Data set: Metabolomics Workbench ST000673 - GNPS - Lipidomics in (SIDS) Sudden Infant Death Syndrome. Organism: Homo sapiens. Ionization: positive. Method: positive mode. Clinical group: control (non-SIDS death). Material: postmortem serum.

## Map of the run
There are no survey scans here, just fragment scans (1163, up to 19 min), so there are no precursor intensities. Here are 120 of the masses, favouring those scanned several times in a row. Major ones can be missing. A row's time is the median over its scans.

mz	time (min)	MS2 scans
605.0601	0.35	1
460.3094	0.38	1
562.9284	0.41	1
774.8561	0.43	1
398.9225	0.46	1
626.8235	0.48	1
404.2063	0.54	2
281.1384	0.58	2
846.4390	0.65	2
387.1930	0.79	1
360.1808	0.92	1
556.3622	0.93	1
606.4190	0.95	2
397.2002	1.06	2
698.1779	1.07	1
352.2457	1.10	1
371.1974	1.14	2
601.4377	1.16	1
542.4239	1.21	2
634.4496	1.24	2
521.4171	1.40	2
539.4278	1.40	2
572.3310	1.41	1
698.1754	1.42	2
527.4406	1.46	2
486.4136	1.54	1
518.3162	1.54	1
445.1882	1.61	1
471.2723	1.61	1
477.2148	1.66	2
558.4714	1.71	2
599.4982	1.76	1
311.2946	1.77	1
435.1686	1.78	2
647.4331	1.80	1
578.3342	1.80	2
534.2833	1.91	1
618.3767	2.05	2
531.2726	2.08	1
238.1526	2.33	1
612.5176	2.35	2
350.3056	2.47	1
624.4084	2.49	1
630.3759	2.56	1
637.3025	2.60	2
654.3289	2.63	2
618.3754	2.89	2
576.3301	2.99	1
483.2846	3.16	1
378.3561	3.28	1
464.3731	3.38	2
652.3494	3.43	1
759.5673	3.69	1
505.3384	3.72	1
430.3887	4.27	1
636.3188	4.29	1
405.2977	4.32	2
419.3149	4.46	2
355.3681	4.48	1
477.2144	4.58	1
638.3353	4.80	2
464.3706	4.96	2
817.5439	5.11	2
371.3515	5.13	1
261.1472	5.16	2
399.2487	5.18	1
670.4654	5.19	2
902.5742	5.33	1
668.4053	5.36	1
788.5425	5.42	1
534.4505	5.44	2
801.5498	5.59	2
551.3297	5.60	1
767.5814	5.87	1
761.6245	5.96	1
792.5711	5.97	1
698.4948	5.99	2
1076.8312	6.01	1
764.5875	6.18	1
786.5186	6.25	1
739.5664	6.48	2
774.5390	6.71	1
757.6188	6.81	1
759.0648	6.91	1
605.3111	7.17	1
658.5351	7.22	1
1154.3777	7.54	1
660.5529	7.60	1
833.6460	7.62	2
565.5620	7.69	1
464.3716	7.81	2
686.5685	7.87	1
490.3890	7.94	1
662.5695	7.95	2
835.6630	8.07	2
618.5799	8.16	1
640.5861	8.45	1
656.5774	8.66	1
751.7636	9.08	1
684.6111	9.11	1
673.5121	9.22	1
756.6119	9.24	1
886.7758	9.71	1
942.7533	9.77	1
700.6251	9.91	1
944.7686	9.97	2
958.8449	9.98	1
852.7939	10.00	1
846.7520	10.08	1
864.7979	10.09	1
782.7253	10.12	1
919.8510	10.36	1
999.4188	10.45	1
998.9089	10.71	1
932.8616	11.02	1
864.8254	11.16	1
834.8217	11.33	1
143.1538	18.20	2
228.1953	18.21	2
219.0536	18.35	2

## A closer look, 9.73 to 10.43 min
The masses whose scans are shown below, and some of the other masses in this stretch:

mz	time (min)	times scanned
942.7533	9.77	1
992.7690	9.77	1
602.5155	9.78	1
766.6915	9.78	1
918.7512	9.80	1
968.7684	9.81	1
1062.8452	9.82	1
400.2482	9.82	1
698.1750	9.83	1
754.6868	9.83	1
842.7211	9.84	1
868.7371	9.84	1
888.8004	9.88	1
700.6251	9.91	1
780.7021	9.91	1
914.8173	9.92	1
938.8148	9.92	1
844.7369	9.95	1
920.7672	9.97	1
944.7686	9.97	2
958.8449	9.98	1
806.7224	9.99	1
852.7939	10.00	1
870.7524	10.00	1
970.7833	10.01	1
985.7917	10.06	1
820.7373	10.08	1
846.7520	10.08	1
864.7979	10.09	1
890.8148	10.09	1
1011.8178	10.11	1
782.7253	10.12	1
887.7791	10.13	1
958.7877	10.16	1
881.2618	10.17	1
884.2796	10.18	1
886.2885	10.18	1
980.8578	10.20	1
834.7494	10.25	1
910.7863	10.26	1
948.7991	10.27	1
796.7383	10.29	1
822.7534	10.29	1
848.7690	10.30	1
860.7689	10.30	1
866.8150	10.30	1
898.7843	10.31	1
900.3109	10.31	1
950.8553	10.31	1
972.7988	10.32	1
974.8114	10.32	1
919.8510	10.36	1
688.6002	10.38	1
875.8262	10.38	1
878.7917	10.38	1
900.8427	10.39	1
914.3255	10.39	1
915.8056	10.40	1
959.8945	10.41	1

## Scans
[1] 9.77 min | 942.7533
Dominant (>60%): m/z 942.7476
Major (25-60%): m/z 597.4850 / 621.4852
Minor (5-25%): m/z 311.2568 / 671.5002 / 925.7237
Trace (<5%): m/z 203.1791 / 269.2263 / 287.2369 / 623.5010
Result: Lipid: TG 58:11 (C61H96O6, [M+NH4]+). Only the total of carbons and double bonds is known.
Peak formulas, by exact mass:
- 942.7476 precursor
- 925.7237 C61H97O6+ loss of NH3
- 671.5002 C45H67O4+
- 623.5010 C41H67O4+
- 621.4852 C41H65O4+
- 597.4850 C39H65O4+
- 311.2568 C19H35O3+
- 287.2369 C20H31O+
- 269.2263 C20H29+
- 203.1791 C15H23+

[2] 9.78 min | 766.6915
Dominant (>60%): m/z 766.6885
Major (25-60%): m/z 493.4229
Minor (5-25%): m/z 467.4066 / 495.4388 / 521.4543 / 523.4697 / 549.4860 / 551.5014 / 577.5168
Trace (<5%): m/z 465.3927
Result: [M+NH4]+ of TG 44:1, C47H88O6 (rule-based lipid annotation).
Peak formulas, by exact mass:
- 766.6885 precursor
- 577.5168 C37H69O4+
- 551.5014 C35H67O4+
- 549.4860 C35H65O4+
- 523.4697 C33H63O4+
- 521.4543 C33H61O4+
- 495.4388 C31H59O4+
- 493.4229 C31H57O4+
- 467.4066 C29H55O4+
- 465.3927 C29H53O4+

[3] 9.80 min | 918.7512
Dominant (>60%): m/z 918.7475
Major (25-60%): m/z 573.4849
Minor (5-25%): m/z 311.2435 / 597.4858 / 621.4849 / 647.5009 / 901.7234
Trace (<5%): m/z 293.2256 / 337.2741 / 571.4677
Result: Level 3: TG 56:9 | C59H96O6 | [M+NH4]+. Sum composition; the individual chains are not resolved.
Peak formulas, by exact mass:
- 918.7475 precursor
- 901.7234 C59H97O6+ loss of NH3
- 647.5009 C43H67O4+
- 621.4849 C41H65O4+
- 597.4858 C39H65O4+
- 573.4849 C37H65O4+

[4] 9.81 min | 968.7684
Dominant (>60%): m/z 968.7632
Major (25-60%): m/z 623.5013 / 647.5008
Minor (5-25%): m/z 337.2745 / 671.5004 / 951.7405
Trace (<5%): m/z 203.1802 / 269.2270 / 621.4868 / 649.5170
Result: Lipid: TG 60:12 (C63H98O6, [M+NH4]+).
Peak formulas, by exact mass:
- 968.7632 precursor
- 951.7405 C63H99O6+ loss of NH3
- 671.5004 C45H67O4+
- 649.5170 C43H69O4+
- 647.5008 C43H67O4+
- 623.5013 C41H67O4+
- 621.4868 C41H65O4+
- 337.2745 C21H37O3+
- 269.2270 C20H29+
- 203.1802 C15H23+

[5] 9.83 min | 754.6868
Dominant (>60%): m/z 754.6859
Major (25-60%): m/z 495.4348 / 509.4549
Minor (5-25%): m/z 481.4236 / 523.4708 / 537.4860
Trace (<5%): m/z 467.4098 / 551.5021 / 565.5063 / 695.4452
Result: triacylglycerol; TG 43:0; C46H88O6; [M+NH4]+.
Peak formulas, by exact mass:
- 754.6859 precursor
- 551.5021 C35H67O4+
- 537.4860 C34H65O4+
- 523.4708 C33H63O4+
- 509.4549 C32H61O4+
- 481.4236 C30H57O4+
- 467.4098 C29H55O4+

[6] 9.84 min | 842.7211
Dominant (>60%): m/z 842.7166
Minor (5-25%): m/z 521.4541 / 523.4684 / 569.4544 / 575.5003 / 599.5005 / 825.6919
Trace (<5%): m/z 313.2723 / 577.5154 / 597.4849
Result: [M+NH4]+ of TG 50:5, C53H92O6 (rule-based lipid annotation). Only the total of carbons and double bonds is known.
Peak formulas, by exact mass:
- 842.7166 precursor
- 825.6919 C53H93O6+ loss of NH3
- 599.5005 C39H67O4+
- 597.4849 C39H65O4+
- 577.5154 C37H69O4+
- 575.5003 C37H67O4+
- 569.4544 C37H61O4+
- 523.4684 C33H63O4+
- 521.4541 C33H61O4+
- 313.2723 C19H37O3+

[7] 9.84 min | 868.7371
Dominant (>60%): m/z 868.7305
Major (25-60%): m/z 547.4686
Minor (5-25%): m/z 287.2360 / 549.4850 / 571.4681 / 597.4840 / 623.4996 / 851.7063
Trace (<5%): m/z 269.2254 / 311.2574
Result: Level 3: TG 52:6 | C55H94O6 | [M+NH4]+.
Peak formulas, by exact mass:
- 868.7305 precursor
- 851.7063 C55H95O6+ loss of NH3
- 623.4996 C41H67O4+
- 597.4840 C39H65O4+
- 571.4681 C37H63O4+
- 549.4850 C35H65O4+
- 547.4686 C35H63O4+
- 311.2574 C19H35O3+
- 287.2360 C20H31O+
- 269.2254 C20H29+

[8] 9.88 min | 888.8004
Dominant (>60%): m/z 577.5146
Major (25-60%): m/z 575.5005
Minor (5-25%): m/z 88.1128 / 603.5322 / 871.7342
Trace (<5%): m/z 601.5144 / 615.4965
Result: The ion is C56H106NO6+.
Peak formulas, by exact mass:
- 603.5322 C39H71O4+
- 601.5144 C39H69O4+
- 577.5146 C37H69O4+
- 575.5005 C37H67O4+

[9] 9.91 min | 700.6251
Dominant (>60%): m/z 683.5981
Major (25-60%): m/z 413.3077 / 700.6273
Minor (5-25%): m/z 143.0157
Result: Tentatively octadecyl 3-(3-octadecoxy-3-oxopropyl)sulfanylpropanoate, CCCCCCCCCCCCCCCCCCOC(=O)CCSCCC(=O)OCCCCCCCCCCCCCCCCCC or a related isomer (C42H82O4S, [M+NH4]+).
Peak formulas, by exact mass:
- 700.6273 precursor
- 683.5981 C42H83O4S+ loss of NH3
- 143.0157 C6H7O2S+

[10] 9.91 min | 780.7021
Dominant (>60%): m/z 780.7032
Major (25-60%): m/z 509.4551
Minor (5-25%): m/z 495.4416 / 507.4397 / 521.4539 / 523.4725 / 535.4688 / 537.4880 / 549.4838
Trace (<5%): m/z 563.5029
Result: triacylglycerol; TG 45:1; C48H90O6; [M+NH4]+.
Peak formulas, by exact mass:
- 780.7032 precursor
- 563.5029 C36H67O4+
- 549.4838 C35H65O4+
- 537.4880 C34H65O4+
- 535.4688 C34H63O4+
- 523.4725 C33H63O4+
- 521.4539 C33H61O4+
- 509.4551 C32H61O4+
- 507.4397 C32H59O4+
- 495.4416 C31H59O4+

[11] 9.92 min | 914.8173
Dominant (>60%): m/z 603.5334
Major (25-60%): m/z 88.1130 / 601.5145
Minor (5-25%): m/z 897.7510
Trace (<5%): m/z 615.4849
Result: The ion is C58H108NO6+. Likely class: Glycerolipids.
Peak formulas, by exact mass:
- 603.5334 C39H71O4+
- 601.5145 C39H69O4+

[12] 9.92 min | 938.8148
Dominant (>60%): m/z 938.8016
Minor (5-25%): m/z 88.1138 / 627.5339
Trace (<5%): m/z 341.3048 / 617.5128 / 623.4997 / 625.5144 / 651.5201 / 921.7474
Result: The ion is C60H108NO6+. Likely class: Glycerolipids.
Peak formulas, by exact mass:
- 627.5339 C41H71O4+
- 625.5144 C41H69O4+
- 623.4997 C41H67O4+
- 617.5128 C39H69O5+
- 341.3048 C21H41O3+

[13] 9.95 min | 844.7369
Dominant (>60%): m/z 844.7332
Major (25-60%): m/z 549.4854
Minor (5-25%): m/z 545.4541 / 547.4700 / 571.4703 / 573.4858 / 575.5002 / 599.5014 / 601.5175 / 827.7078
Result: triacylglycerol; TG 50:4; C53H94O6; [M+NH4]+.
Peak formulas, by exact mass:
- 844.7332 precursor
- 827.7078 C53H95O6+ loss of NH3
- 601.5175 C39H69O4+
- 599.5014 C39H67O4+
- 575.5002 C37H67O4+
- 573.4858 C37H65O4+
- 571.4703 C37H63O4+
- 549.4854 C35H65O4+
- 547.4700 C35H63O4+
- 545.4541 C35H61O4+

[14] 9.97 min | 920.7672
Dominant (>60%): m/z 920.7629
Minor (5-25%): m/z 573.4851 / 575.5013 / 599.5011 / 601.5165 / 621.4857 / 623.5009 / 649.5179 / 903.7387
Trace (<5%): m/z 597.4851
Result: Lipid: TG 56:8 (C59H98O6, [M+NH4]+).
Peak formulas, by exact mass:
- 920.7629 precursor
- 903.7387 C59H99O6+ loss of NH3
- 649.5179 C43H69O4+
- 623.5009 C41H67O4+
- 621.4857 C41H65O4+
- 601.5165 C39H69O4+
- 599.5011 C39H67O4+
- 597.4851 C39H65O4+
- 575.5013 C37H67O4+
- 573.4851 C37H65O4+

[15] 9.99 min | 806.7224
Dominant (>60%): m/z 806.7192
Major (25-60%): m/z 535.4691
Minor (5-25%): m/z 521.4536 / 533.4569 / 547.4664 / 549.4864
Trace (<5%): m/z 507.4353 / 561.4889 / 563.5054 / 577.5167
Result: triacylglycerol; TG 47:2; C50H92O6; [M+NH4]+.
Peak formulas, by exact mass:
- 806.7192 precursor
- 577.5167 C37H69O4+
- 563.5054 C36H67O4+
- 561.4889 C36H65O4+
- 549.4864 C35H65O4+
- 535.4691 C34H63O4+
- 533.4569 C34H61O4+
- 521.4536 C33H61O4+

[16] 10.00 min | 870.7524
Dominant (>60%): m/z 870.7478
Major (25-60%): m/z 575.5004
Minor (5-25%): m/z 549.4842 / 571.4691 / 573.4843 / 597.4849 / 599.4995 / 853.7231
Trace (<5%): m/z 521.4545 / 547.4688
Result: Level 3: TG 52:5 | C55H96O6 | [M+NH4]+. Only the total of carbons and double bonds is known.
Peak formulas, by exact mass:
- 870.7478 precursor
- 853.7231 C55H97O6+ loss of NH3
- 599.4995 C39H67O4+
- 597.4849 C39H65O4+
- 575.5004 C37H67O4+
- 573.4843 C37H65O4+
- 571.4691 C37H63O4+
- 549.4842 C35H65O4+
- 547.4688 C35H63O4+
- 521.4545 C33H61O4+

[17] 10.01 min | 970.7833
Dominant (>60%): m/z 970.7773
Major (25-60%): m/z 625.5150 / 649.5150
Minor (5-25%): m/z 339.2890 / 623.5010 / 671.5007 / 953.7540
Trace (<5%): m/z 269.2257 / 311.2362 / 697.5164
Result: Lipid: TG 60:11 (C63H100O6, [M+NH4]+).
Peak formulas, by exact mass:
- 970.7773 precursor
- 953.7540 C63H101O6+ loss of NH3
- 697.5164 C47H69O4+
- 671.5007 C45H67O4+
- 649.5150 C43H69O4+
- 625.5150 C41H69O4+
- 623.5010 C41H67O4+
- 339.2890 C21H39O3+
- 311.2362 C22H31O+
- 269.2257 C20H29+

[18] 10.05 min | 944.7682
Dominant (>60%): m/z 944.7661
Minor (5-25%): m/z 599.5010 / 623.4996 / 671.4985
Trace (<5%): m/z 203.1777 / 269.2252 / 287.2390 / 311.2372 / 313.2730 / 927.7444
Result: Lipid: TG 58:10 (C61H98O6, [M+NH4]+). Sum composition; the individual chains are not resolved.
Peak formulas, by exact mass:
- 944.7661 precursor
- 927.7444 C61H99O6+ loss of NH3
- 671.4985 C45H67O4+
- 623.4996 C41H67O4+
- 599.5010 C39H67O4+
- 313.2730 C19H37O3+
- 311.2372 C22H31O+
- 287.2390 C20H31O+
- 269.2252 C20H29+
- 203.1777 C15H23+

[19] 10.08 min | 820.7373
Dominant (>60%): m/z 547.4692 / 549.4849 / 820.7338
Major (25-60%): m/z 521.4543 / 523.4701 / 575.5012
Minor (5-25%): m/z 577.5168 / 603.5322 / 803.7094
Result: [M+NH4]+ of TG 48:2, C51H94O6 (rule-based lipid annotation).
Peak formulas, by exact mass:
- 820.7338 precursor
- 803.7094 C51H95O6+ loss of NH3
- 603.5322 C39H71O4+
- 577.5168 C37H69O4+
- 575.5012 C37H67O4+
- 549.4849 C35H65O4+
- 547.4692 C35H63O4+
- 523.4701 C33H63O4+
- 521.4543 C33H61O4+

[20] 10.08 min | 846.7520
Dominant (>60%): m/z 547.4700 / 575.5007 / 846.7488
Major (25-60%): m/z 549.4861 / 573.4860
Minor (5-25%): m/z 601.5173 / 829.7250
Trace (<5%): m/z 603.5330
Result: [M+NH4]+ of TG 50:3, C53H96O6 (rule-based lipid annotation).
Peak formulas, by exact mass:
- 846.7488 precursor
- 829.7250 C53H97O6+ loss of NH3
- 601.5173 C39H69O4+
- 575.5007 C37H67O4+
- 573.4860 C37H65O4+
- 549.4861 C35H65O4+
- 547.4700 C35H63O4+

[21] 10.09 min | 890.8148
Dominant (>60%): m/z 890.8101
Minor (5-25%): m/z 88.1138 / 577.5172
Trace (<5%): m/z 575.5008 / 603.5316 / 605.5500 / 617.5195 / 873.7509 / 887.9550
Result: Likely formula C56H104O6 ([M+NH4]+, ion C56H108NO6+). Likely class: Glycerolipids.
Peak formulas, by exact mass:
- 890.8101 precursor
- 603.5316 C39H71O4+
- 577.5172 C37H69O4+
- 575.5008 C37H67O4+

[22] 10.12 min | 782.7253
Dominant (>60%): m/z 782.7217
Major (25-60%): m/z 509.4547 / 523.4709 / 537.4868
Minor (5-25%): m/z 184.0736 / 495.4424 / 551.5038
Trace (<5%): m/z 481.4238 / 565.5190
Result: Lipid: TG 45:0 (C48H92O6, [M+NH4]+).
Peak formulas, by exact mass:
- 782.7217 precursor
- 565.5190 C36H69O4+
- 551.5038 C35H67O4+
- 537.4868 C34H65O4+
- 523.4709 C33H63O4+
- 509.4547 C32H61O4+
- 495.4424 C31H59O4+
- 481.4238 C30H57O4+

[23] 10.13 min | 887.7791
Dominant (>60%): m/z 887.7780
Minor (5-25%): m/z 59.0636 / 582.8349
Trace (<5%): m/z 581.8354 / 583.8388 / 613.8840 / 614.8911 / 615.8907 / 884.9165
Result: The ion is C55H103N2O6+. This ion alone may not settle the call.

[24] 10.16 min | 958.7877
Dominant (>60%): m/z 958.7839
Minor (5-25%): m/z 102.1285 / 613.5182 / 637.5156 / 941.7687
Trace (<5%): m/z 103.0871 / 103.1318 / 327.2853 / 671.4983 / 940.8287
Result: Ion formula probably C62H104NO6+. Likely class: Glycerolipids.
Peak formulas, by exact mass:
- 958.7839 precursor
- 671.4983 C45H67O4+
- 637.5156 C42H69O4+
- 613.5182 C40H69O4+

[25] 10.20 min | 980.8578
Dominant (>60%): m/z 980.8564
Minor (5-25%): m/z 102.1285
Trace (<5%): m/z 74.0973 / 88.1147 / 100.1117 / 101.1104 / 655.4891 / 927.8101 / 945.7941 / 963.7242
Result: Low-mass fragments fit 102.1285 C6H16N+, 100.1117 C6H14N+.

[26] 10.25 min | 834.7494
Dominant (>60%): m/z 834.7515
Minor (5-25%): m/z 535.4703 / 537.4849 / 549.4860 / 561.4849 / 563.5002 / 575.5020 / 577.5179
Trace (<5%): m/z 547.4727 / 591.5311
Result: Level 3: TG 49:2 | C52H96O6 | [M+NH4]+.
Peak formulas, by exact mass:
- 834.7515 precursor
- 591.5311 C38H71O4+
- 577.5179 C37H69O4+
- 575.5020 C37H67O4+
- 563.5002 C36H67O4+
- 561.4849 C36H65O4+
- 549.4860 C35H65O4+
- 547.4727 C35H63O4+
- 537.4849 C34H65O4+
- 535.4703 C34H63O4+

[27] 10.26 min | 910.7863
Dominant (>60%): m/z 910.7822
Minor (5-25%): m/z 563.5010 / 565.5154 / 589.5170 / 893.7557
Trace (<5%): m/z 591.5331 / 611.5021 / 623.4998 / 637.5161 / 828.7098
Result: The ion is C58H104NO6+. Likely class: Glycerolipids.
Peak formulas, by exact mass:
- 910.7822 precursor
- 893.7557 C58H101O6+ loss of NH3
- 828.7098 C52H94NO6+ loss of C6H10
- 637.5161 C42H69O4+
- 623.4998 C41H67O4+
- 611.5021 C40H67O4+
- 591.5331 C38H71O4+
- 589.5170 C38H69O4+
- 565.5154 C36H69O4+
- 563.5010 C36H67O4+

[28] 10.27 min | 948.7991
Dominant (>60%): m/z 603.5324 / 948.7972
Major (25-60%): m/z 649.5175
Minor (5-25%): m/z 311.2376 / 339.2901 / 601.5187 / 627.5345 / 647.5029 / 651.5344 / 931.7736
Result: triacylglycerol; TG 58:8; C61H102O6; [M+NH4]+.
Peak formulas, by exact mass:
- 948.7972 precursor
- 931.7736 C61H103O6+ loss of NH3
- 651.5344 C43H71O4+
- 649.5175 C43H69O4+
- 647.5029 C43H67O4+
- 627.5345 C41H71O4+
- 603.5324 C39H71O4+
- 601.5187 C39H69O4+
- 339.2901 C21H39O3+
- 311.2376 C22H31O+

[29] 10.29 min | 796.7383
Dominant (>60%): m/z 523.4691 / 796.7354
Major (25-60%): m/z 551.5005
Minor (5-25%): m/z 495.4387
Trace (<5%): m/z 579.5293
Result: [M+NH4]+ of TG 46:0, C49H94O6 (rule-based lipid annotation).
Peak formulas, by exact mass:
- 796.7354 precursor
- 551.5005 C35H67O4+
- 523.4691 C33H63O4+
- 495.4387 C31H59O4+

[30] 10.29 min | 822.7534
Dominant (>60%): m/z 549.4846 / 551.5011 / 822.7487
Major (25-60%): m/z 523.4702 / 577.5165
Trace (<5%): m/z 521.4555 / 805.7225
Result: Level 3: TG 48:1 | C51H96O6 | [M+NH4]+.
Peak formulas, by exact mass:
- 822.7487 precursor
- 577.5165 C37H69O4+
- 551.5011 C35H67O4+
- 549.4846 C35H65O4+
- 523.4702 C33H63O4+

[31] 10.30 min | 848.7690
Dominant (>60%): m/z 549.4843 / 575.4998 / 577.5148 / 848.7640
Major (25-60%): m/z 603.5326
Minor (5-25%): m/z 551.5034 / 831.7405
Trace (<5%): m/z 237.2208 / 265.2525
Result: triacylglycerol; TG 50:2; C53H98O6; [M+NH4]+. Sum composition; the individual chains are not resolved.
Peak formulas, by exact mass:
- 848.7640 precursor
- 831.7405 C53H99O6+ loss of NH3
- 603.5326 C39H71O4+
- 577.5148 C37H69O4+
- 575.4998 C37H67O4+
- 551.5034 C35H67O4+
- 549.4843 C35H65O4+
- 265.2525 C18H33O+

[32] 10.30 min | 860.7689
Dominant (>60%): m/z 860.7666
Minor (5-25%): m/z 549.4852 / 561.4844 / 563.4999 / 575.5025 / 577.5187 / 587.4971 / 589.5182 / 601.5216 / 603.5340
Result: Level 3: TG 51:3 | C54H98O6 | [M+NH4]+.
Peak formulas, by exact mass:
- 860.7666 precursor
- 603.5340 C39H71O4+
- 601.5216 C39H69O4+
- 589.5182 C38H69O4+
- 577.5187 C37H69O4+
- 575.5025 C37H67O4+
- 563.4999 C36H67O4+
- 561.4844 C36H65O4+
- 549.4852 C35H65O4+

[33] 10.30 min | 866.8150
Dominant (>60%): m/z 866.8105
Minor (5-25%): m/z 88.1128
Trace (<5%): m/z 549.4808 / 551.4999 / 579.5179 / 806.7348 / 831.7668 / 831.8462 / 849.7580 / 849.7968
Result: Ion formula probably C54H108NO6+. Likely class: Glycerolipids.
Peak formulas, by exact mass:
- 866.8105 precursor
- 849.7968 C54H105O6+ loss of NH3
- 551.4999 C35H67O4+

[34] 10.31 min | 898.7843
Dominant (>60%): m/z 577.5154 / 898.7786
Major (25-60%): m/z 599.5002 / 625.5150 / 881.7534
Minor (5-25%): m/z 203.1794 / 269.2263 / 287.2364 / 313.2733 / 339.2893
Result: [M+NH4]+ of TG 54:5, C57H100O6 (rule-based lipid annotation).
Peak formulas, by exact mass:
- 898.7786 precursor
- 881.7534 C57H101O6+ loss of NH3
- 625.5150 C41H69O4+
- 599.5002 C39H67O4+
- 577.5154 C37H69O4+
- 339.2893 C21H39O3+
- 313.2733 C19H37O3+
- 287.2364 C20H31O+
- 269.2263 C20H29+
- 203.1794 C15H23+

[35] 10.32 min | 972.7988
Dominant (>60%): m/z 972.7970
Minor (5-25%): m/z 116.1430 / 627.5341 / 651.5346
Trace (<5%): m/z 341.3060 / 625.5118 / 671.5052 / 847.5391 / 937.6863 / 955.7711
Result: The ion is C63H106NO6+. Likely class: Glycerolipids.
Peak formulas, by exact mass:
- 972.7970 precursor
- 955.7711 C63H103O6+ loss of NH3
- 671.5052 C45H67O4+
- 651.5346 C43H71O4+
- 627.5341 C41H71O4+
- 341.3060 C21H41O3+

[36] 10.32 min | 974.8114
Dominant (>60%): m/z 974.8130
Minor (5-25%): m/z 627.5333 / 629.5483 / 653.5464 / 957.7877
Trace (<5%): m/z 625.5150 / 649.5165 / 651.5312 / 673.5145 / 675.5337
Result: Level 3: TG 60:9 | C63H104O6 | [M+NH4]+.
Peak formulas, by exact mass:
- 974.8130 precursor
- 957.7877 C63H105O6+ loss of NH3
- 675.5337 C45H71O4+
- 673.5145 C45H69O4+
- 653.5464 C43H73O4+
- 651.5312 C43H71O4+
- 649.5165 C43H69O4+
- 629.5483 C41H73O4+
- 627.5333 C41H71O4+
- 625.5150 C41H69O4+

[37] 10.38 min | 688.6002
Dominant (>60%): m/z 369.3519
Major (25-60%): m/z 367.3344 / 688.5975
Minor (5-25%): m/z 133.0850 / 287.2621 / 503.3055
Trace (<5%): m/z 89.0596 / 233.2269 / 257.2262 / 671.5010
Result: Fragments are those of a cholesteryl ester. Mass fits CE 20:5, C47H74O2, as [M+NH4]+. Double-bond position and branching are not determined.
Peak formulas, by exact mass:
- 688.5975 precursor
- 369.3519 C27H45+
- 367.3344 C27H43+

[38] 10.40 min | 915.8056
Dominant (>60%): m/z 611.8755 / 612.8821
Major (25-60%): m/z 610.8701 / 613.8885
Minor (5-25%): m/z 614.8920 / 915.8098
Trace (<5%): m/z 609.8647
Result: Ion formula probably C57H107N2O6+. This ion alone may not settle the call. Some main peaks are unassigned, so the spectrum may be mixed.

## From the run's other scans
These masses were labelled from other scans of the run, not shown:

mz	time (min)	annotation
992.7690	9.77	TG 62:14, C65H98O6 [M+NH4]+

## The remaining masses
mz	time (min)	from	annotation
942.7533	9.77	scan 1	TG 58:11, C61H96O6 [M+NH4]+
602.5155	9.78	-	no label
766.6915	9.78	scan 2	TG 44:1, C47H88O6 [M+NH4]+
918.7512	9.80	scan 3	TG 56:9, C59H96O6 [M+NH4]+
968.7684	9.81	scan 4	TG 60:12, C63H98O6 [M+NH4]+
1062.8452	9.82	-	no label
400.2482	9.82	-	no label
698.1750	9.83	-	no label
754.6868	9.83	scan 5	TG 43:0, C46H88O6 [M+NH4]+
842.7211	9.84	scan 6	TG 50:5, C53H92O6 [M+NH4]+
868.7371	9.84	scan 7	TG 52:6, C55H94O6 [M+NH4]+
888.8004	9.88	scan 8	C56H106NO6+
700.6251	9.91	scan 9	tentatively octadecyl 3-(3-octadecoxy-3-oxopropyl)sulfanylpropanoate or an isomer, C42H82O4S [M+NH4]+, usually a lab contaminant
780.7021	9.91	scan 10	TG 45:1, C48H90O6 [M+NH4]+
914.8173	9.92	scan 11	C58H108NO6+
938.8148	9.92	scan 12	C60H108NO6+
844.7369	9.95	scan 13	TG 50:4, C53H94O6 [M+NH4]+
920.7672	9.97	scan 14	TG 56:8, C59H98O6 [M+NH4]+
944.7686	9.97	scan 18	TG 58:10, C61H98O6 [M+NH4]+
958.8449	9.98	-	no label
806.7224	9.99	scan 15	TG 47:2, C50H92O6 [M+NH4]+
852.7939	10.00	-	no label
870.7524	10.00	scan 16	TG 52:5, C55H96O6 [M+NH4]+
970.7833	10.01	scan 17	TG 60:11, C63H100O6 [M+NH4]+
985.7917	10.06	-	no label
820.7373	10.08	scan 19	TG 48:2, C51H94O6 [M+NH4]+
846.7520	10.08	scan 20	TG 50:3, C53H96O6 [M+NH4]+
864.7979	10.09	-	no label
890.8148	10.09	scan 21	probably C56H104O6 [M+NH4]+
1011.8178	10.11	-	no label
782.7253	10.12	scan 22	TG 45:0, C48H92O6 [M+NH4]+
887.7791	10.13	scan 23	probably C55H103N2O6+
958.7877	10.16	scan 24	tentatively C62H104NO6+
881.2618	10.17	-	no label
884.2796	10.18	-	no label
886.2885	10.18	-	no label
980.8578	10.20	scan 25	no label
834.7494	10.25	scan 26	TG 49:2, C52H96O6 [M+NH4]+
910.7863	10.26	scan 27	C58H104NO6+
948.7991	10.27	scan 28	TG 58:8, C61H102O6 [M+NH4]+
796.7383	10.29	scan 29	TG 46:0, C49H94O6 [M+NH4]+
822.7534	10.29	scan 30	TG 48:1, C51H96O6 [M+NH4]+
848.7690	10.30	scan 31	TG 50:2, C53H98O6 [M+NH4]+
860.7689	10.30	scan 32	TG 51:3, C54H98O6 [M+NH4]+
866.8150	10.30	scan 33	tentatively C54H108NO6+
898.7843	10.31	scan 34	TG 54:5, C57H100O6 [M+NH4]+
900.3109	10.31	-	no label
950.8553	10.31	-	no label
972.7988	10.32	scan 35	C63H106NO6+
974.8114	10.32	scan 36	TG 60:9, C63H104O6 [M+NH4]+
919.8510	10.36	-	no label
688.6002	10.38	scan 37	CE 20:5, C47H74O2 [M+NH4]+
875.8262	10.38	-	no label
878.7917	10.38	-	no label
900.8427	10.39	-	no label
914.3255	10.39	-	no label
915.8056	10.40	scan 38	tentatively C57H107N2O6+ (the spectrum may be mixed)
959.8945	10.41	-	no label